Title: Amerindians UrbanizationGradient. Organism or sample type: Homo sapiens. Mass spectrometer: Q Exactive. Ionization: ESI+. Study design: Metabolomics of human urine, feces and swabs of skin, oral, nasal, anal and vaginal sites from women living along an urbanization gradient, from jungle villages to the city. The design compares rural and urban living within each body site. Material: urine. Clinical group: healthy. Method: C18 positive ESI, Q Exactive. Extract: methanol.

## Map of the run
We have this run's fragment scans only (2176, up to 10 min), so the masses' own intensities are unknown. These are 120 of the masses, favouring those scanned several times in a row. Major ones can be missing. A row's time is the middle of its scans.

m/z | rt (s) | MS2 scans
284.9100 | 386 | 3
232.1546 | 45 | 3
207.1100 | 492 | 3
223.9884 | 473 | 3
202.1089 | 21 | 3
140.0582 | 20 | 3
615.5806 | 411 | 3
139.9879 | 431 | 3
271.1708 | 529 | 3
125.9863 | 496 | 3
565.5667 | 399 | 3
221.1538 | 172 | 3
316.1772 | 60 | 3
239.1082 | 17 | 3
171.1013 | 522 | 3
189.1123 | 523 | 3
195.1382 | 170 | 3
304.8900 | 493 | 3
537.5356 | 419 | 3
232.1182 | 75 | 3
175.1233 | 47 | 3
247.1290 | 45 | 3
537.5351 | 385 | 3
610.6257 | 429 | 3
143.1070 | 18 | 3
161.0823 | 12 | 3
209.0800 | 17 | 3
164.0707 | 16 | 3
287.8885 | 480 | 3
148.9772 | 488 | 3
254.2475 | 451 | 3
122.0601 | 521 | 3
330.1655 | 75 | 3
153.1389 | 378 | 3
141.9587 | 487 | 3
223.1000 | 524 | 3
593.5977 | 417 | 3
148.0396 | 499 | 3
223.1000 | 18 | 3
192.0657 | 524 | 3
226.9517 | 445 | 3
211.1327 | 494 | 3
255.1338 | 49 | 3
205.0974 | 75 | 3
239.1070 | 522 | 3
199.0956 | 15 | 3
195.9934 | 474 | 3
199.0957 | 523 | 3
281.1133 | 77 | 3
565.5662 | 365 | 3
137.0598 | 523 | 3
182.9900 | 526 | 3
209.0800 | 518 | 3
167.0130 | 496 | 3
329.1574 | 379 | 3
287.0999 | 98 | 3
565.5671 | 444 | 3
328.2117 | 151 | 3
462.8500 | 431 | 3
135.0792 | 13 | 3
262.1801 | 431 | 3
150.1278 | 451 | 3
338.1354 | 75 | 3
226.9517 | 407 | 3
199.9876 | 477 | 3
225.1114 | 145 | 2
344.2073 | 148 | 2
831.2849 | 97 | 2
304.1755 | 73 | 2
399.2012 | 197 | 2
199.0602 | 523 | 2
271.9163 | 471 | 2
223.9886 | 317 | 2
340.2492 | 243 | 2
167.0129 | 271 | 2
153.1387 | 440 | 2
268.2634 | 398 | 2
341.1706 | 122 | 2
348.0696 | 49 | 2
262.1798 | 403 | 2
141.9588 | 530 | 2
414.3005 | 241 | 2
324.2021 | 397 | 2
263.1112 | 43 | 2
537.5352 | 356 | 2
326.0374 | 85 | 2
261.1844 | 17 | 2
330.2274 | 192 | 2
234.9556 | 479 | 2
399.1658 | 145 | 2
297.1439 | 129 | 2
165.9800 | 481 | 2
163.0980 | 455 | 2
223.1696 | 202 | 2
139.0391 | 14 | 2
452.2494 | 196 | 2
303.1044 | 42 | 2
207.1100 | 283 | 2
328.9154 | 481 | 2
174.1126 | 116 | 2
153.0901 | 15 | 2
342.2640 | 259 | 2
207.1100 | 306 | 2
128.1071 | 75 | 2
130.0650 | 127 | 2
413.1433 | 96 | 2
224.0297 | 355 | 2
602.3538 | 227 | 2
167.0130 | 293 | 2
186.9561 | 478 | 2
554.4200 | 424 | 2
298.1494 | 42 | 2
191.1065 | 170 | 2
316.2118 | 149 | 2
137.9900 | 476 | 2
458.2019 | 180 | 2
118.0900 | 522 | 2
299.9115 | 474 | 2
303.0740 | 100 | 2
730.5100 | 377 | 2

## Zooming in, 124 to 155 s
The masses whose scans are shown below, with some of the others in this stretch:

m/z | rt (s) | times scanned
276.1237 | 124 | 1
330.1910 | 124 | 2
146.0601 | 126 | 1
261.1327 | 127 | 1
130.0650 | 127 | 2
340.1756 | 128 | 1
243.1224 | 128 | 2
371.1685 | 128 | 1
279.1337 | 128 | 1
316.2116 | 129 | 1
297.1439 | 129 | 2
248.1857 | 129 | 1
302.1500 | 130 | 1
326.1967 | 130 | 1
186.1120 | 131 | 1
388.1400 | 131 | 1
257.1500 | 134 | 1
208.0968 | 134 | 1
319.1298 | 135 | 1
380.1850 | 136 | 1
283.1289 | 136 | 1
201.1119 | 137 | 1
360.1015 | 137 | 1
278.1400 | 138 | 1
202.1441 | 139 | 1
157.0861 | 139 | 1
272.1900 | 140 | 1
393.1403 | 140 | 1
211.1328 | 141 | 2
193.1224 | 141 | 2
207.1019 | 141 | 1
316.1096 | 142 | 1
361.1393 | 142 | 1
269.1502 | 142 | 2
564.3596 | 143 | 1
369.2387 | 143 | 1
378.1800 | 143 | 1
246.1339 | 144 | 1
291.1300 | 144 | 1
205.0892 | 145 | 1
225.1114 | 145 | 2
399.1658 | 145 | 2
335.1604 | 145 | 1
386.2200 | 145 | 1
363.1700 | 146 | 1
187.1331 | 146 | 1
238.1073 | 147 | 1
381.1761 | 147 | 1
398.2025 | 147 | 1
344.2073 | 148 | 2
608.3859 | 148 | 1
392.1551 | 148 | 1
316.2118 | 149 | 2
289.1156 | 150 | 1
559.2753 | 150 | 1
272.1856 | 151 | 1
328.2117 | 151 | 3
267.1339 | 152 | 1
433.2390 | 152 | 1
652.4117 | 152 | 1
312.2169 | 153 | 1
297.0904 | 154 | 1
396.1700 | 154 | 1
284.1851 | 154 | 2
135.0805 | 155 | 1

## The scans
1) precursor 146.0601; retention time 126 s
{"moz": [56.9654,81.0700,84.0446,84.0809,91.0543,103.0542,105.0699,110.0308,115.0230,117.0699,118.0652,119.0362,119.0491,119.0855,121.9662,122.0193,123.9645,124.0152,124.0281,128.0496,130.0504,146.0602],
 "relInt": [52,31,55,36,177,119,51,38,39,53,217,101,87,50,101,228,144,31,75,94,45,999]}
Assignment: Ion formula C9H8NO+; adduct and structure open.

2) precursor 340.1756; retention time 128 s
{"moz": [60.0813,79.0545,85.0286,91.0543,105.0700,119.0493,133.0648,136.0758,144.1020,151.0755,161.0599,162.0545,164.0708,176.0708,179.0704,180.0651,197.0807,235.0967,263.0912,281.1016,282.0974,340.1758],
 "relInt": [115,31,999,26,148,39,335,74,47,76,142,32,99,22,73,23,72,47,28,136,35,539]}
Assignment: A weak lead: CAR 10:4;O2, C17H25NO6, [M+H]+.
Peak assignments:
- 340.1758 = C17H26NO6+ (precursor)
- 281.1016 = C14H17O6+
- 235.0967 = C13H15O4+
- 197.0807 = C10H13O4+
- 179.0704 = C10H11O3+
- 164.0708 = C9H10NO2+
- 161.0599 = C10H9O2+
- 151.0755 = C9H11O2+
- 144.1020 = C7H14NO2+
- 136.0758 = C8H10NO+
- 133.0648 = C9H9O+
- 105.0700 = C8H9+
- 85.0286 = C4H5O2+
- 60.0813 = C3H10N+

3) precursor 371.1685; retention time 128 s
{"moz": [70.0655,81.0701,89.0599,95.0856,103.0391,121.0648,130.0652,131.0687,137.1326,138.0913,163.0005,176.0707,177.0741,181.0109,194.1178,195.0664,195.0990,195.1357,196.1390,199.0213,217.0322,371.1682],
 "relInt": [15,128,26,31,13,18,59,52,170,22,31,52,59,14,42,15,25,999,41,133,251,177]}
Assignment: Ion formula probably C16H28NaO8+.
Peak assignments:
- 371.1682 = C16H28NaO8+ (precursor)
- 217.0322 = C6H10NaO7+
- 199.0213 = C6H8NaO6+
- 195.1357 = C10H20NaO2+
- 137.1326 = C10H17+
- 81.0701 = C6H9+

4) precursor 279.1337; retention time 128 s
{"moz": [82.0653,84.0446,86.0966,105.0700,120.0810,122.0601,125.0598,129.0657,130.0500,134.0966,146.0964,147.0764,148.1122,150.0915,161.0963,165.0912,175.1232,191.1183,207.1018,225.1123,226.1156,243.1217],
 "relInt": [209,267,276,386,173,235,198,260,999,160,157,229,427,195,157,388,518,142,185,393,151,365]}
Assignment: C14H19N2O4+; most likely C14H18N2O4 as [M+H]+. No structure assigned. Likely class: Carboxylic acids and derivatives. A better scan would help confirm this.
Peak assignments:
- 225.1123 = C12H17O4+
- 207.1018 = C12H15O3+
- 191.1183 = C11H15N2O+
- 175.1232 = C11H15N2+
- 165.0912 = C10H13O2+
- 161.0963 = C11H13O+
- 150.0915 = C9H12NO+
- 148.1122 = C10H14N+
- 147.0764 = C5H11N2O3+
- 146.0964 = C10H12N+
- 134.0966 = C9H12N+
- 130.0500 = C5H8NO3+
- 129.0657 = C5H9N2O2+
- 125.0598 = C7H9O2+
- 122.0601 = C7H8NO+
- 120.0810 = C8H10N+
- 105.0700 = C8H9+
- 86.0966 = C5H12N+
- 84.0446 = C4H6NO+
- 82.0653 = C5H8N+

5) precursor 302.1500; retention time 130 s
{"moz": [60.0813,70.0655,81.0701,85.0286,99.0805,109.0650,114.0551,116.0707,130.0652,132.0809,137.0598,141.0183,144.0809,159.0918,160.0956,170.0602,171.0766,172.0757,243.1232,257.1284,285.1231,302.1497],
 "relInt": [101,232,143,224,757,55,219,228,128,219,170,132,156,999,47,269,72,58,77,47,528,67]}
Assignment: Likely trp-pro, NC(Cc1c[nH]c2ccccc12)C(=O)N1CCCC1C(=O)O or a close isomer (C16H19N3O3, [M+H]+).
Peak assignments:
- 302.1497 = C16H20N3O3+ (precursor)
- 285.1231 = C16H17N2O3+
- 257.1284 = C15H17N2O2+
- 172.0757 = C11H10NO+
- 171.0766 = C7H11N2O3+
- 170.0602 = C11H8NO+
- 159.0918 = C10H11N2+
- 144.0809 = C10H10N+
- 137.0598 = C8H9O2+
- 132.0809 = C9H10N+
- 130.0652 = C9H8N+
- 116.0707 = C5H10NO2+
- 114.0551 = C5H8NO2+
- 109.0650 = C7H9O+
- 99.0805 = C6H11O+
- 85.0286 = C4H5O2+
- 81.0701 = C6H9+
- 70.0655 = C4H8N+
- 60.0813 = C3H10N+

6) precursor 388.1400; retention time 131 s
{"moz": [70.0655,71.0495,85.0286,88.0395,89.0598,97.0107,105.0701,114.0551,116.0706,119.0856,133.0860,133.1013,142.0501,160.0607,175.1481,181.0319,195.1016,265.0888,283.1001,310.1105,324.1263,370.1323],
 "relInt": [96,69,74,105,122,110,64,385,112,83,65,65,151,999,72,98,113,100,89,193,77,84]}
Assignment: C17H26NO7S+; most likely C17H25NO7S as [M+H]+. No structure assigned.
Peak assignments:
- 370.1323 = C17H24NO6S+
- 324.1263 = C16H22NO4S+
- 310.1105 = C15H20NO4S+
- 283.1001 = C14H19O4S+
- 265.0888 = C14H17O3S+
- 195.1016 = C11H15O3+
- 181.0319 = C9H9O2S+
- 175.1481 = C13H19+
- 160.0607 = C6H10NO4+
- 142.0501 = C6H8NO3+
- 133.1013 = C10H13+
- 133.0860 = C6H13O3+
- 119.0856 = C9H11+
- 116.0706 = C5H10NO2+
- 114.0551 = C5H8NO2+
- 105.0701 = C8H9+
- 97.0107 = C5H5S+
- 89.0598 = C4H9O2+
- 88.0395 = C3H6NO2+
- 85.0286 = C4H5O2+
- 71.0495 = C4H7O+
- 70.0655 = C4H8N+

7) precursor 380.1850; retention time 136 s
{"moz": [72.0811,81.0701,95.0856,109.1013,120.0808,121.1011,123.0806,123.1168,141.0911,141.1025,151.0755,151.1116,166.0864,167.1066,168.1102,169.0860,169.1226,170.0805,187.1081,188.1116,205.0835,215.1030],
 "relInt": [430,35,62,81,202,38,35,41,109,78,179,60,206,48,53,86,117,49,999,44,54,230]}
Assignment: By mass alone: 169.1226 C10H17O2+, 141.1025 C7H13N2O+, 141.0911 C8H13O2+, 120.0808 C8H10N+, 109.1013 C8H13+, 95.0856 C7H11+, 72.0811 C4H10N+. Tentative formulas, best first: C15H30N3O6S+, score 0.20. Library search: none.

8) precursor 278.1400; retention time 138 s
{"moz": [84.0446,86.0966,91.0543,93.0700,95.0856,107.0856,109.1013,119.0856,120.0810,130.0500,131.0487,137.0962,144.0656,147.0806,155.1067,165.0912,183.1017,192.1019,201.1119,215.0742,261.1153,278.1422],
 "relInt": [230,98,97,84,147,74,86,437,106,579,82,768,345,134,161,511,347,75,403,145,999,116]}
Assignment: Ion formula probably C12H24NO4S+.
Peak assignments:
- 278.1422 = C12H24NO4S+ (precursor)
- 261.1153 = C12H21O4S+
- 215.0742 = C10H15O3S+
- 201.1119 = C10H17O4+
- 192.1019 = C11H14NO2+
- 183.1017 = C10H15O3+
- 165.0912 = C10H13O2+
- 155.1067 = C9H15O2+
- 147.0806 = C10H11O+
- 144.0656 = C6H10NO3+
- 137.0962 = C9H13O+
- 131.0487 = C9H7O+
- 130.0500 = C5H8NO3+
- 120.0810 = C8H10N+
- 119.0856 = C9H11+
- 109.1013 = C8H13+
- 107.0856 = C8H11+
- 95.0856 = C7H11+
- 93.0700 = C7H9+
- 91.0543 = C7H7+
- 86.0966 = C5H12N+
- 84.0446 = C4H6NO+

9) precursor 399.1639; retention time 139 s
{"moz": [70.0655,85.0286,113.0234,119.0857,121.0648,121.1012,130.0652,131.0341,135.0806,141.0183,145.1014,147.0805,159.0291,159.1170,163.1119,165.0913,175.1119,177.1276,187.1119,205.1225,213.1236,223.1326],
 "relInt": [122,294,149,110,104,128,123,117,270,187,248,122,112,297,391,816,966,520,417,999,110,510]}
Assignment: Mass differences fit C6H8O6 to 223.1326. By mass alone: 163.1119 C11H15O+, 159.1170 C12H15+, 145.1014 C11H13+, 135.0806 C9H11O+, 130.0652 C9H8N+, 121.1012 C9H13+, 121.0648 C8H9O+, 119.0857 C9H11+, 113.0234 C5H5O3+, 85.0286 C4H5O2+, 70.0655 C4H8N+. No confident formula. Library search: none.

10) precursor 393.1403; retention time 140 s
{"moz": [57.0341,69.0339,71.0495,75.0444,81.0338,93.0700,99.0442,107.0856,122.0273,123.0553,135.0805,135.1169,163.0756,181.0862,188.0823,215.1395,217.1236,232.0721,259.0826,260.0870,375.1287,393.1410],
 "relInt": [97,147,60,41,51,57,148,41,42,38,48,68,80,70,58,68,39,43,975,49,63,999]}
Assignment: C17H21N4O7+; most likely C17H20N4O7 as [M+H]+. No structure assigned.
Peak assignments:
- 393.1410 = C17H21N4O7+ (precursor)
- 375.1287 = C17H19N4O6+
- 232.0721 = C11H10N3O3+
- 188.0823 = C10H10N3O+
- 181.0862 = C10H13O3+
- 163.0756 = C10H11O2+
- 135.1169 = C10H15+
- 135.0805 = C9H11O+
- 107.0856 = C8H11+
- 99.0442 = C5H7O2+
- 93.0700 = C7H9+
- 81.0338 = C5H5O+
- 75.0444 = C3H7O2+
- 71.0495 = C4H7O+
- 69.0339 = C4H5O+
- 57.0341 = C3H5O+
Possible structures for C17H20N4O7 [M+H]+ (probability):
- 6% Cc1cc2nc3c(=O)[nH]c(=O)nc-3n(CC(O)C(O)C(O)CO)c2cc1CO
- 5% Riboflavol, Cc1cc2nc3c(=O)n(O)c(=O)nc-3n(CC(O)C(O)C(O)CO)c2cc1C
- 3% Cc1cc2c(nc3c(=O)[nH]c(=O)nc-3n2CC(O)C(O)C(O)CO)c(O)c1C (in silico)
- 86% something else

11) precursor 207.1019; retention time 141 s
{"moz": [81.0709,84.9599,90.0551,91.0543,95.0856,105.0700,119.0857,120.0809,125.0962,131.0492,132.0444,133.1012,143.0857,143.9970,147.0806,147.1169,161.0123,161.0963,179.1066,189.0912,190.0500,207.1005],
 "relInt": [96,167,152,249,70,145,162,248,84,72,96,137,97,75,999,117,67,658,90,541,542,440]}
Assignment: Mass differences fit H2O to 189.0912, CH2O2 to 161.0963, C2H4O2 to 147.0806, C2H2O3 to 133.1012. By mass alone: 147.1169 C11H15+, 143.0857 C11H11+, 133.1012 C10H13+, 125.0962 C8H13O+, 119.0857 C9H11+, 105.0700 C8H9+, 95.0856 C7H11+, 91.0543 C7H7+. No confident formula. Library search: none.

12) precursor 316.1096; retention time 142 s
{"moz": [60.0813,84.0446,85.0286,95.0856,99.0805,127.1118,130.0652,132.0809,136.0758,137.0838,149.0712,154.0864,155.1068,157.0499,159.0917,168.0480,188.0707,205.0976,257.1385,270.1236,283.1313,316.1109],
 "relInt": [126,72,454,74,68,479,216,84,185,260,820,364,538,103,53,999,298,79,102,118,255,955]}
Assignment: By mass alone: 159.0917 C10H11N2+, 136.0758 C8H10NO+, 132.0809 C9H10N+, 130.0652 C9H8N+, 99.0805 C6H11O+, 95.0856 C7H11+, 85.0286 C4H5O2+, 84.0446 C4H6NO+, 60.0813 C3H10N+. No confident formula. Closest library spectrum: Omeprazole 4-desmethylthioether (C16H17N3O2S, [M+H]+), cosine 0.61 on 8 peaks; too weak to name it.

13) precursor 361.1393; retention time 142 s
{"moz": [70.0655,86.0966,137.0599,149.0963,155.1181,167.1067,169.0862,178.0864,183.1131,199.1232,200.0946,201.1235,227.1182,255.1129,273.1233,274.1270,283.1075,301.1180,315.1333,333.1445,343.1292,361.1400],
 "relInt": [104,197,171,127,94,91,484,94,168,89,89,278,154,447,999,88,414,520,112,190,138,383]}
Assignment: C18H21N2O6+; most likely C18H20N2O6 as [M+H]+. No structure assigned. A better scan would help confirm this.
Peak assignments:
- 361.1400 = C18H21N2O6+ (precursor)
- 343.1292 = C18H19N2O5+
- 333.1445 = C17H21N2O5+
- 315.1333 = C17H19N2O4+
- 301.1180 = C16H17N2O4+
- 283.1075 = C16H15N2O3+
- 273.1233 = C15H17N2O3+
- 255.1129 = C15H15N2O2+
- 227.1182 = C14H15N2O+
- 199.1232 = C13H15N2+
- 183.1131 = C9H15N2O2+
- 178.0864 = C10H12NO2+
- 169.0862 = C9H13O3+
- 167.1067 = C10H15O2+
- 155.1181 = C8H15N2O+
- 149.0963 = C10H13O+
- 137.0599 = C8H9O2+
- 86.0966 = C5H12N+
- 70.0655 = C4H8N+
Possible structures for C18H20N2O6 [M+H]+ (probability):
- 8% CC1=C(CCC(=O)O)C(=Cc2[nH]c(C=O)c(C)c2CCC(=O)O)NC1=O (in silico)
- 3% Cc1c(-c2[nH]c(C=O)c(CCC(=O)O)c2C)[nH]c(C=O)c1CCC(=O)O (in silico)
- 3% Cc1c(C=O)[nH]c(-c2[nH]c(C=O)c(C)c2CCC(=O)O)c1CCC(=O)O (in silico)
- 86% something else

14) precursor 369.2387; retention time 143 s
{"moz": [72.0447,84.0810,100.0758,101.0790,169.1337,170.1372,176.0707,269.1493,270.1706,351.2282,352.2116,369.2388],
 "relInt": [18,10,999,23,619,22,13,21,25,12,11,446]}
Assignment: Ion formula probably C19H33N2O5+.
Peak assignments:
- 369.2388 = C19H33N2O5+ (precursor)
- 169.1337 = C9H17N2O+
- 100.0758 = C5H10NO+

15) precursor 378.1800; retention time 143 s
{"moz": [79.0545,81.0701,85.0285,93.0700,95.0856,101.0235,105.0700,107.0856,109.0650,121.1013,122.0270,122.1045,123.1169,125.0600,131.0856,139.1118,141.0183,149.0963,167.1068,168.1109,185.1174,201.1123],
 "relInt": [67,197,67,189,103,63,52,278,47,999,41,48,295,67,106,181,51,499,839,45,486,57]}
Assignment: By mass alone: 149.0963 C10H13O+, 139.1118 C9H15O+, 131.0856 C10H11+, 125.0600 C7H9O2+, 123.1169 C9H15+, 121.1013 C9H13+, 107.0856 C8H11+, 105.0700 C8H9+, 101.0235 C4H5O3+, 95.0856 C7H11+, 93.0700 C7H9+, 85.0285 C4H5O2+, 81.0701 C6H9+, 79.0545 C6H7+. No confident formula. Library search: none.

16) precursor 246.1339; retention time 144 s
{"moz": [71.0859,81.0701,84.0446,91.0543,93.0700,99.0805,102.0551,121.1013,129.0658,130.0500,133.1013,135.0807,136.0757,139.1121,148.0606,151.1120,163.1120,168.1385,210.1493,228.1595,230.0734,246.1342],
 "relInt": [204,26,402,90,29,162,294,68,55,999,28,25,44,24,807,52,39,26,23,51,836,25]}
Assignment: C11H20NO5+; most likely C11H19NO5 as [M+H]+. No structure assigned.
Peak assignments:
- 246.1342 = C11H20NO5+ (precursor)
- 151.1120 = C10H15O+
- 148.0606 = C5H10NO4+
- 136.0757 = C8H10NO+
- 130.0500 = C5H8NO3+
- 121.1013 = C9H13+
- 102.0551 = C4H8NO2+
- 99.0805 = C6H11O+
- 91.0543 = C7H7+
- 84.0446 = C4H6NO+
- 71.0859 = C5H11+
Possible structures for C11H19NO5 [M+H]+ (probability):
- 30% Glu-C6:0, CCCCCC(=O)NC(CCC(=O)O)C(=O)O
- 70% something else

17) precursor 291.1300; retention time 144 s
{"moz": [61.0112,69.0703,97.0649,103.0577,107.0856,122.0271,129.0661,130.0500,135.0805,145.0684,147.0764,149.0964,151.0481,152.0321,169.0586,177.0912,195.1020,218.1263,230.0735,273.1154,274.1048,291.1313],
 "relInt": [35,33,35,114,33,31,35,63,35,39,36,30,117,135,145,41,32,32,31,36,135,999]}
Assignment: C13H20N2NaO4+; most likely C13H20N2O4 as [M+Na]+. No structure assigned.
Peak assignments:
- 291.1313 = C13H20N2NaO4+ (precursor)
- 274.1048 = C13H17NNaO4+
- 195.1020 = C11H15O3+
- 177.0912 = C11H13O2+
- 169.0586 = C5H10N2NaO3+
- 152.0321 = C5H7NNaO3+
- 151.0481 = C5H8N2NaO2+
- 149.0964 = C10H13O+
- 147.0764 = C5H11N2O3+
- 135.0805 = C9H11O+
- 130.0500 = C5H8NO3+
- 129.0661 = C5H9N2O2+
- 107.0856 = C8H11+
- 97.0649 = C6H9O+
- 69.0703 = C5H9+

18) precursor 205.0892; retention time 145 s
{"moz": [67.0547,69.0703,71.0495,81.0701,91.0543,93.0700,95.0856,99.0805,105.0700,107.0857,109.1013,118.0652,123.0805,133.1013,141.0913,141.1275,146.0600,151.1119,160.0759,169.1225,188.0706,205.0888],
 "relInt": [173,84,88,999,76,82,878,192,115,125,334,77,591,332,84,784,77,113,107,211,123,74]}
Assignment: Ion formula probably C9H17O3S+.
Peak assignments:
- 205.0888 = C9H17O3S+ (precursor)
- 141.1275 = C9H17O+
- 141.0913 = C8H13O2+
- 123.0805 = C8H11O+
- 109.1013 = C8H13+
- 107.0857 = C8H11+
- 105.0700 = C8H9+
- 99.0805 = C6H11O+
- 95.0856 = C7H11+
- 93.0700 = C7H9+
- 91.0543 = C7H7+
- 81.0701 = C6H9+
- 71.0495 = C4H7O+
- 69.0703 = C5H9+
- 67.0547 = C5H7+
Possible structures for C9H16O3S [M+H]+ (probability):
- 10% C[S+]([O-])CCCCC1CCC(=O)O1 (in silico)
- 90% something else

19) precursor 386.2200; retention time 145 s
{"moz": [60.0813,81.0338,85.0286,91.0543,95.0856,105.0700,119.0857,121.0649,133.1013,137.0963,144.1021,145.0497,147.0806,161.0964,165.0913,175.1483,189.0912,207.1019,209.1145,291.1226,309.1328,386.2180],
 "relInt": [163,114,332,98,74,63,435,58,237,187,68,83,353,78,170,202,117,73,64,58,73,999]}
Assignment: C19H32NO7+; most likely C19H31NO7 as [M+H]+. No structure assigned.
Peak assignments:
- 386.2180 = C19H32NO7+ (precursor)
- 309.1328 = C16H21O6+
- 291.1226 = C16H19O5+
- 207.1019 = C12H15O3+
- 189.0912 = C12H13O2+
- 175.1483 = C13H19+
- 165.0913 = C10H13O2+
- 161.0964 = C11H13O+
- 147.0806 = C10H11O+
- 145.0497 = C6H9O4+
- 144.1021 = C7H14NO2+
- 137.0963 = C9H13O+
- 133.1013 = C10H13+
- 121.0649 = C8H9O+
- 119.0857 = C9H11+
- 105.0700 = C8H9+
- 95.0856 = C7H11+
- 91.0543 = C7H7+
- 85.0286 = C4H5O2+
- 81.0338 = C5H5O+
- 60.0813 = C3H10N+

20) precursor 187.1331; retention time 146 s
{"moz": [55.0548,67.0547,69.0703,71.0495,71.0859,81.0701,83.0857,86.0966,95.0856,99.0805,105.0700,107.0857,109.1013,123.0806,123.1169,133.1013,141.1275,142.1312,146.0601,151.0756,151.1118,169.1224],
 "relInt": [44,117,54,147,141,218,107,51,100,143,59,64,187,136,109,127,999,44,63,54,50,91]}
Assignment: Ion formula C10H19O3+; adduct and structure open.
Peak assignments:
- 169.1224 = C10H17O2+
- 151.1118 = C10H15O+
- 141.1275 = C9H17O+
- 133.1013 = C10H13+
- 123.1169 = C9H15+
- 123.0806 = C8H11O+
- 109.1013 = C8H13+
- 107.0857 = C8H11+
- 105.0700 = C8H9+
- 99.0805 = C6H11O+
- 95.0856 = C7H11+
- 83.0857 = C6H11+
- 81.0701 = C6H9+
- 71.0859 = C5H11+
- 71.0495 = C4H7O+
- 69.0703 = C5H9+
- 67.0547 = C5H7+
- 55.0548 = C4H7+

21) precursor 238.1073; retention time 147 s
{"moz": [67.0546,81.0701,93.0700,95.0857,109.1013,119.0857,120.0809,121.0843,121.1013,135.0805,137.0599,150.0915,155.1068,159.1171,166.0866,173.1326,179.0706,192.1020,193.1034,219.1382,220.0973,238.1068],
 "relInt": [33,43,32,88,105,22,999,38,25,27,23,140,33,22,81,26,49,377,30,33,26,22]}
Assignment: C12H16NO4+; most likely C12H15NO4 as [M+H]+. No structure assigned. Likely class: Carboxylic acids and derivatives.
Peak assignments:
- 238.1068 = C12H16NO4+ (precursor)
- 192.1020 = C11H14NO2+
- 179.0706 = C10H11O3+
- 166.0866 = C9H12NO2+
- 150.0915 = C9H12NO+
- 120.0809 = C8H10N+
- 109.1013 = C8H13+
- 95.0857 = C7H11+
- 81.0701 = C6H9+
Possible structures for C12H15NO4 [M+H]+ (probability):
- 21% N-lactoyl-phenylalanine, CC(O)C(=O)NC(Cc1ccccc1)C(=O)O
- 79% something else

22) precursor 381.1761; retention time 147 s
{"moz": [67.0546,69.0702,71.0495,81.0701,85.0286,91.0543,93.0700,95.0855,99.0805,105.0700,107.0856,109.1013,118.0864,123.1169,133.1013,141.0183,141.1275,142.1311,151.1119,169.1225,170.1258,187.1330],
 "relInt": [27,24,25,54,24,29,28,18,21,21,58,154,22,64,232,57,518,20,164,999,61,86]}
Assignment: C16H29O10+; most likely C16H28O10 as [M+H]+. No structure assigned.
Peak assignments:
- 187.1330 = C10H19O3+
- 169.1225 = C10H17O2+
- 151.1119 = C10H15O+
- 141.1275 = C9H17O+
- 141.0183 = C6H5O4+
- 133.1013 = C10H13+
- 123.1169 = C9H15+
- 109.1013 = C8H13+
- 107.0856 = C8H11+
- 81.0701 = C6H9+

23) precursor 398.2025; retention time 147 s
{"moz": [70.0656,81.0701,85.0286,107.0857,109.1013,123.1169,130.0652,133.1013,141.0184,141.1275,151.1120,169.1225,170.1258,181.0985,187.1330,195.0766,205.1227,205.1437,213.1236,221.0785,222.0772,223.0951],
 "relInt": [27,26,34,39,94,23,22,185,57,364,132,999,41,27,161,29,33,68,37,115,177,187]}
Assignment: Appears at about the same time as scan 22, and together they fit one molecule, C16H28O10, as [M+H]+ there and [M+NH4]+ here. So this ion is probably C16H32NO10+.
Peak assignments:
- 205.1437 = C10H21O4+
- 187.1330 = C10H19O3+
- 169.1225 = C10H17O2+
- 151.1120 = C10H15O+
- 141.1275 = C9H17O+
- 141.0184 = C6H5O4+
- 133.1013 = C10H13+
- 109.1013 = C8H13+

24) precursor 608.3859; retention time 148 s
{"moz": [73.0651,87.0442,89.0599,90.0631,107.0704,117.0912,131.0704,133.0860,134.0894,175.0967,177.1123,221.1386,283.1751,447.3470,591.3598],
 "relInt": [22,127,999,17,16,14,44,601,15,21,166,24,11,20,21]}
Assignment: Tentative: HO-PEG13-OH (C26H54O14, [M+NH4]+), OCCOCCOCCOCCOCCOCCOCCOCCOCCOCCOCCOCCOCCO, or a close isomer.
Peak assignments:
- 221.1386 = C10H21O5+
- 177.1123 = C8H17O4+
- 133.0860 = C6H13O3+
- 117.0912 = C6H13O2+
- 89.0599 = C4H9O2+
- 87.0442 = C4H7O2+
- 73.0651 = C4H9O+

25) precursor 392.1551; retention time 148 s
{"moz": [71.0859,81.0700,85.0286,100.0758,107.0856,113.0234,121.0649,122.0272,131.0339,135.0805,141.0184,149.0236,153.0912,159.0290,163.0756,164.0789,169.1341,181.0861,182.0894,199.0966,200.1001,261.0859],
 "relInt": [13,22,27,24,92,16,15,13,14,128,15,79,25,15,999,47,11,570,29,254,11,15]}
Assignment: C16H26NO10+; most likely C16H22O10 as [M+NH4]+. No structure assigned.
Peak assignments:
- 199.0966 = C10H15O4+
- 181.0861 = C10H13O3+
- 163.0756 = C10H11O2+
- 149.0236 = C8H5O3+
- 135.0805 = C9H11O+
- 107.0856 = C8H11+
Possible structures for C16H22O10 [M+NH4]+ (probability):
- 13% CC(=CC1C(C(=O)OC2OC(C(=O)O)C(O)C(O)C2O)C1(C)C)C(=O)O
- 87% something else

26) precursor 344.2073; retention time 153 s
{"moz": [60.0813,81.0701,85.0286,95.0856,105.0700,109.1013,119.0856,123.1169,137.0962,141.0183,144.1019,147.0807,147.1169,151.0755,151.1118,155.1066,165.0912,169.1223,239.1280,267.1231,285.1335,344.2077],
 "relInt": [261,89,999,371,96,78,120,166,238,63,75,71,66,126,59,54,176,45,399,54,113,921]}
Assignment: CAR 10:2;O2, C17H29NO6, [M+H]+; acylcarnitine by its class-specific fragments.
Peak assignments:
- 344.2077 = C17H30NO6+ (precursor)
- 285.1335 = C14H21O6+
- 267.1231 = C14H19O5+
- 239.1280 = C13H19O4+
- 169.1223 = C10H17O2+
- 165.0912 = C10H13O2+
- 155.1066 = C9H15O2+
- 151.1118 = C10H15O+
- 151.0755 = C9H11O2+
- 147.1169 = C11H15+
- 147.0807 = C10H11O+
- 144.1019 = C7H14NO2+
- 141.0183 = C6H5O4+
- 137.0962 = C9H13O+
- 123.1169 = C9H15+
- 119.0856 = C9H11+
- 109.1013 = C8H13+
- 105.0700 = C8H9+
- 95.0856 = C7H11+
- 85.0286 = C4H5O2+
- 81.0701 = C6H9+
- 60.0813 = C3H10N+

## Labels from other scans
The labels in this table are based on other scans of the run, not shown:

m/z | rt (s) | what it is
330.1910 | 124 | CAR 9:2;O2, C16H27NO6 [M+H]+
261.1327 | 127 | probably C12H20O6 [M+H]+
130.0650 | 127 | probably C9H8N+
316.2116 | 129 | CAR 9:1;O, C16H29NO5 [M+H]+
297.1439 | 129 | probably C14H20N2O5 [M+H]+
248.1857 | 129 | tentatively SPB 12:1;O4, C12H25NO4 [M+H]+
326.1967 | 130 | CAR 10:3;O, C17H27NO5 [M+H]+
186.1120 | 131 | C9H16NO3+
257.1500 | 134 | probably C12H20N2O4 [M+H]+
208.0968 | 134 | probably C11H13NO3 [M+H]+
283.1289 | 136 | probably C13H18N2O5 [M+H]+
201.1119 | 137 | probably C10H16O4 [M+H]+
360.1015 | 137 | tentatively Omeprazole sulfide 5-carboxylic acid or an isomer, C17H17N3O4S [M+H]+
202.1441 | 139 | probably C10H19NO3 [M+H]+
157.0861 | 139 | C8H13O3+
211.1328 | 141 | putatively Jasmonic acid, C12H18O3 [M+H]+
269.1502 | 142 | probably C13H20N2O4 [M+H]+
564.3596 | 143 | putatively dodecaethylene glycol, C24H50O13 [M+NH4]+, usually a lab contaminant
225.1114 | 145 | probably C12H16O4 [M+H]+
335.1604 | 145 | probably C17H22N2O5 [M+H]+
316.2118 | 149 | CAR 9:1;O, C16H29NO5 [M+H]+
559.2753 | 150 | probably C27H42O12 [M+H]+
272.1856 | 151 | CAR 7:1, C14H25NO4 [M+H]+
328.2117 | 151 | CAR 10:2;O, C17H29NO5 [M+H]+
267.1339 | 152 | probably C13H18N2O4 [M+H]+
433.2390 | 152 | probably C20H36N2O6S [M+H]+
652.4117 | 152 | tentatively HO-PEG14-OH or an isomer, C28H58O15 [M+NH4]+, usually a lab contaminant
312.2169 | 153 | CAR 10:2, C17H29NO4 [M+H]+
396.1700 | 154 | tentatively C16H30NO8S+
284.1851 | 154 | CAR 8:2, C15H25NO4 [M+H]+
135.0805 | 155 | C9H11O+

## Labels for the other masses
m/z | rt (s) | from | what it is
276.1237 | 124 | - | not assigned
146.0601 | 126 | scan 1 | probably C9H8NO+
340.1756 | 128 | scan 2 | tentatively CAR 10:4;O2, C17H25NO6 [M+H]+
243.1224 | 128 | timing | probably [M+H-H2O]+ of the molecule that gives 261.1327 (C12H20O6)
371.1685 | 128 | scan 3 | tentatively C16H28NaO8+
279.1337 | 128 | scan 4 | probably C14H18N2O4 [M+H]+
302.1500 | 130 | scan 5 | likely trp-pro or an isomer, C16H19N3O3 [M+H]+
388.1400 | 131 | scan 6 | probably C17H25NO7S [M+H]+
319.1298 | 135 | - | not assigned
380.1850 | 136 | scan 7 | not assigned
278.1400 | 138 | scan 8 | tentatively C12H24NO4S+
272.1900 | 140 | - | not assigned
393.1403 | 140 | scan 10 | probably C17H20N4O7 [M+H]+
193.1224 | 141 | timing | probably [M+H-H2O]+ of the molecule that gives 211.1328 (putatively Jasmonic acid)
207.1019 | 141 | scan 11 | not assigned
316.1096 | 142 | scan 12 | not assigned
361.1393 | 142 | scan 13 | probably C18H20N2O6 [M+H]+
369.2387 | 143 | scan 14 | tentatively C19H33N2O5+
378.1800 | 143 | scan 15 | not assigned
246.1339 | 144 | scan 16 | probably C11H19NO5 [M+H]+
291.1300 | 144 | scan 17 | probably C13H20N2O4 [M+Na]+
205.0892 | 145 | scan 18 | tentatively C9H17O3S+
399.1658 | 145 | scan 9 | not assigned
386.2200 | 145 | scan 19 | probably C19H31NO7 [M+H]+
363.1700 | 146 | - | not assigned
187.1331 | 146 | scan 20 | C10H19O3+
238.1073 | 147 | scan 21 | probably C12H15NO4 [M+H]+
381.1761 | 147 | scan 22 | probably C16H28O10 [M+H]+
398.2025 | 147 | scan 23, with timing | probably [M+NH4]+ of the molecule that gives 381.1761 (C16H28O10)
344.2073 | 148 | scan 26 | CAR 10:2;O2, C17H29NO6 [M+H]+
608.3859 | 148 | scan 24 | tentatively HO-PEG13-OH or an isomer, C26H54O14 [M+NH4]+, usually a lab contaminant
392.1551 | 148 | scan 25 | probably C16H22O10 [M+NH4]+
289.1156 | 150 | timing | probably [M+Na]+ of the molecule that gives 267.1339 (C13H18N2O4)
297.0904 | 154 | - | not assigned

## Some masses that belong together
- At 127 s, 2 masses probably come from one molecule, C12H20O6: 261.1327 [M+H]+ and 243.1224 [M+H-H2O]+.
- At 141 s, 2 masses probably come from one molecule, putatively Jasmonic acid (C12H18O3): 211.1328 [M+H]+ and 193.1224 [M+H-H2O]+.
- At 147 s, 2 masses probably come from one molecule, C16H28O10: 381.1761 [M+H]+ and 398.2025 [M+NH4]+.
- At 152 s, 2 masses probably come from one molecule, C13H18N2O4: 267.1339 [M+H]+ and 289.1156 [M+Na]+.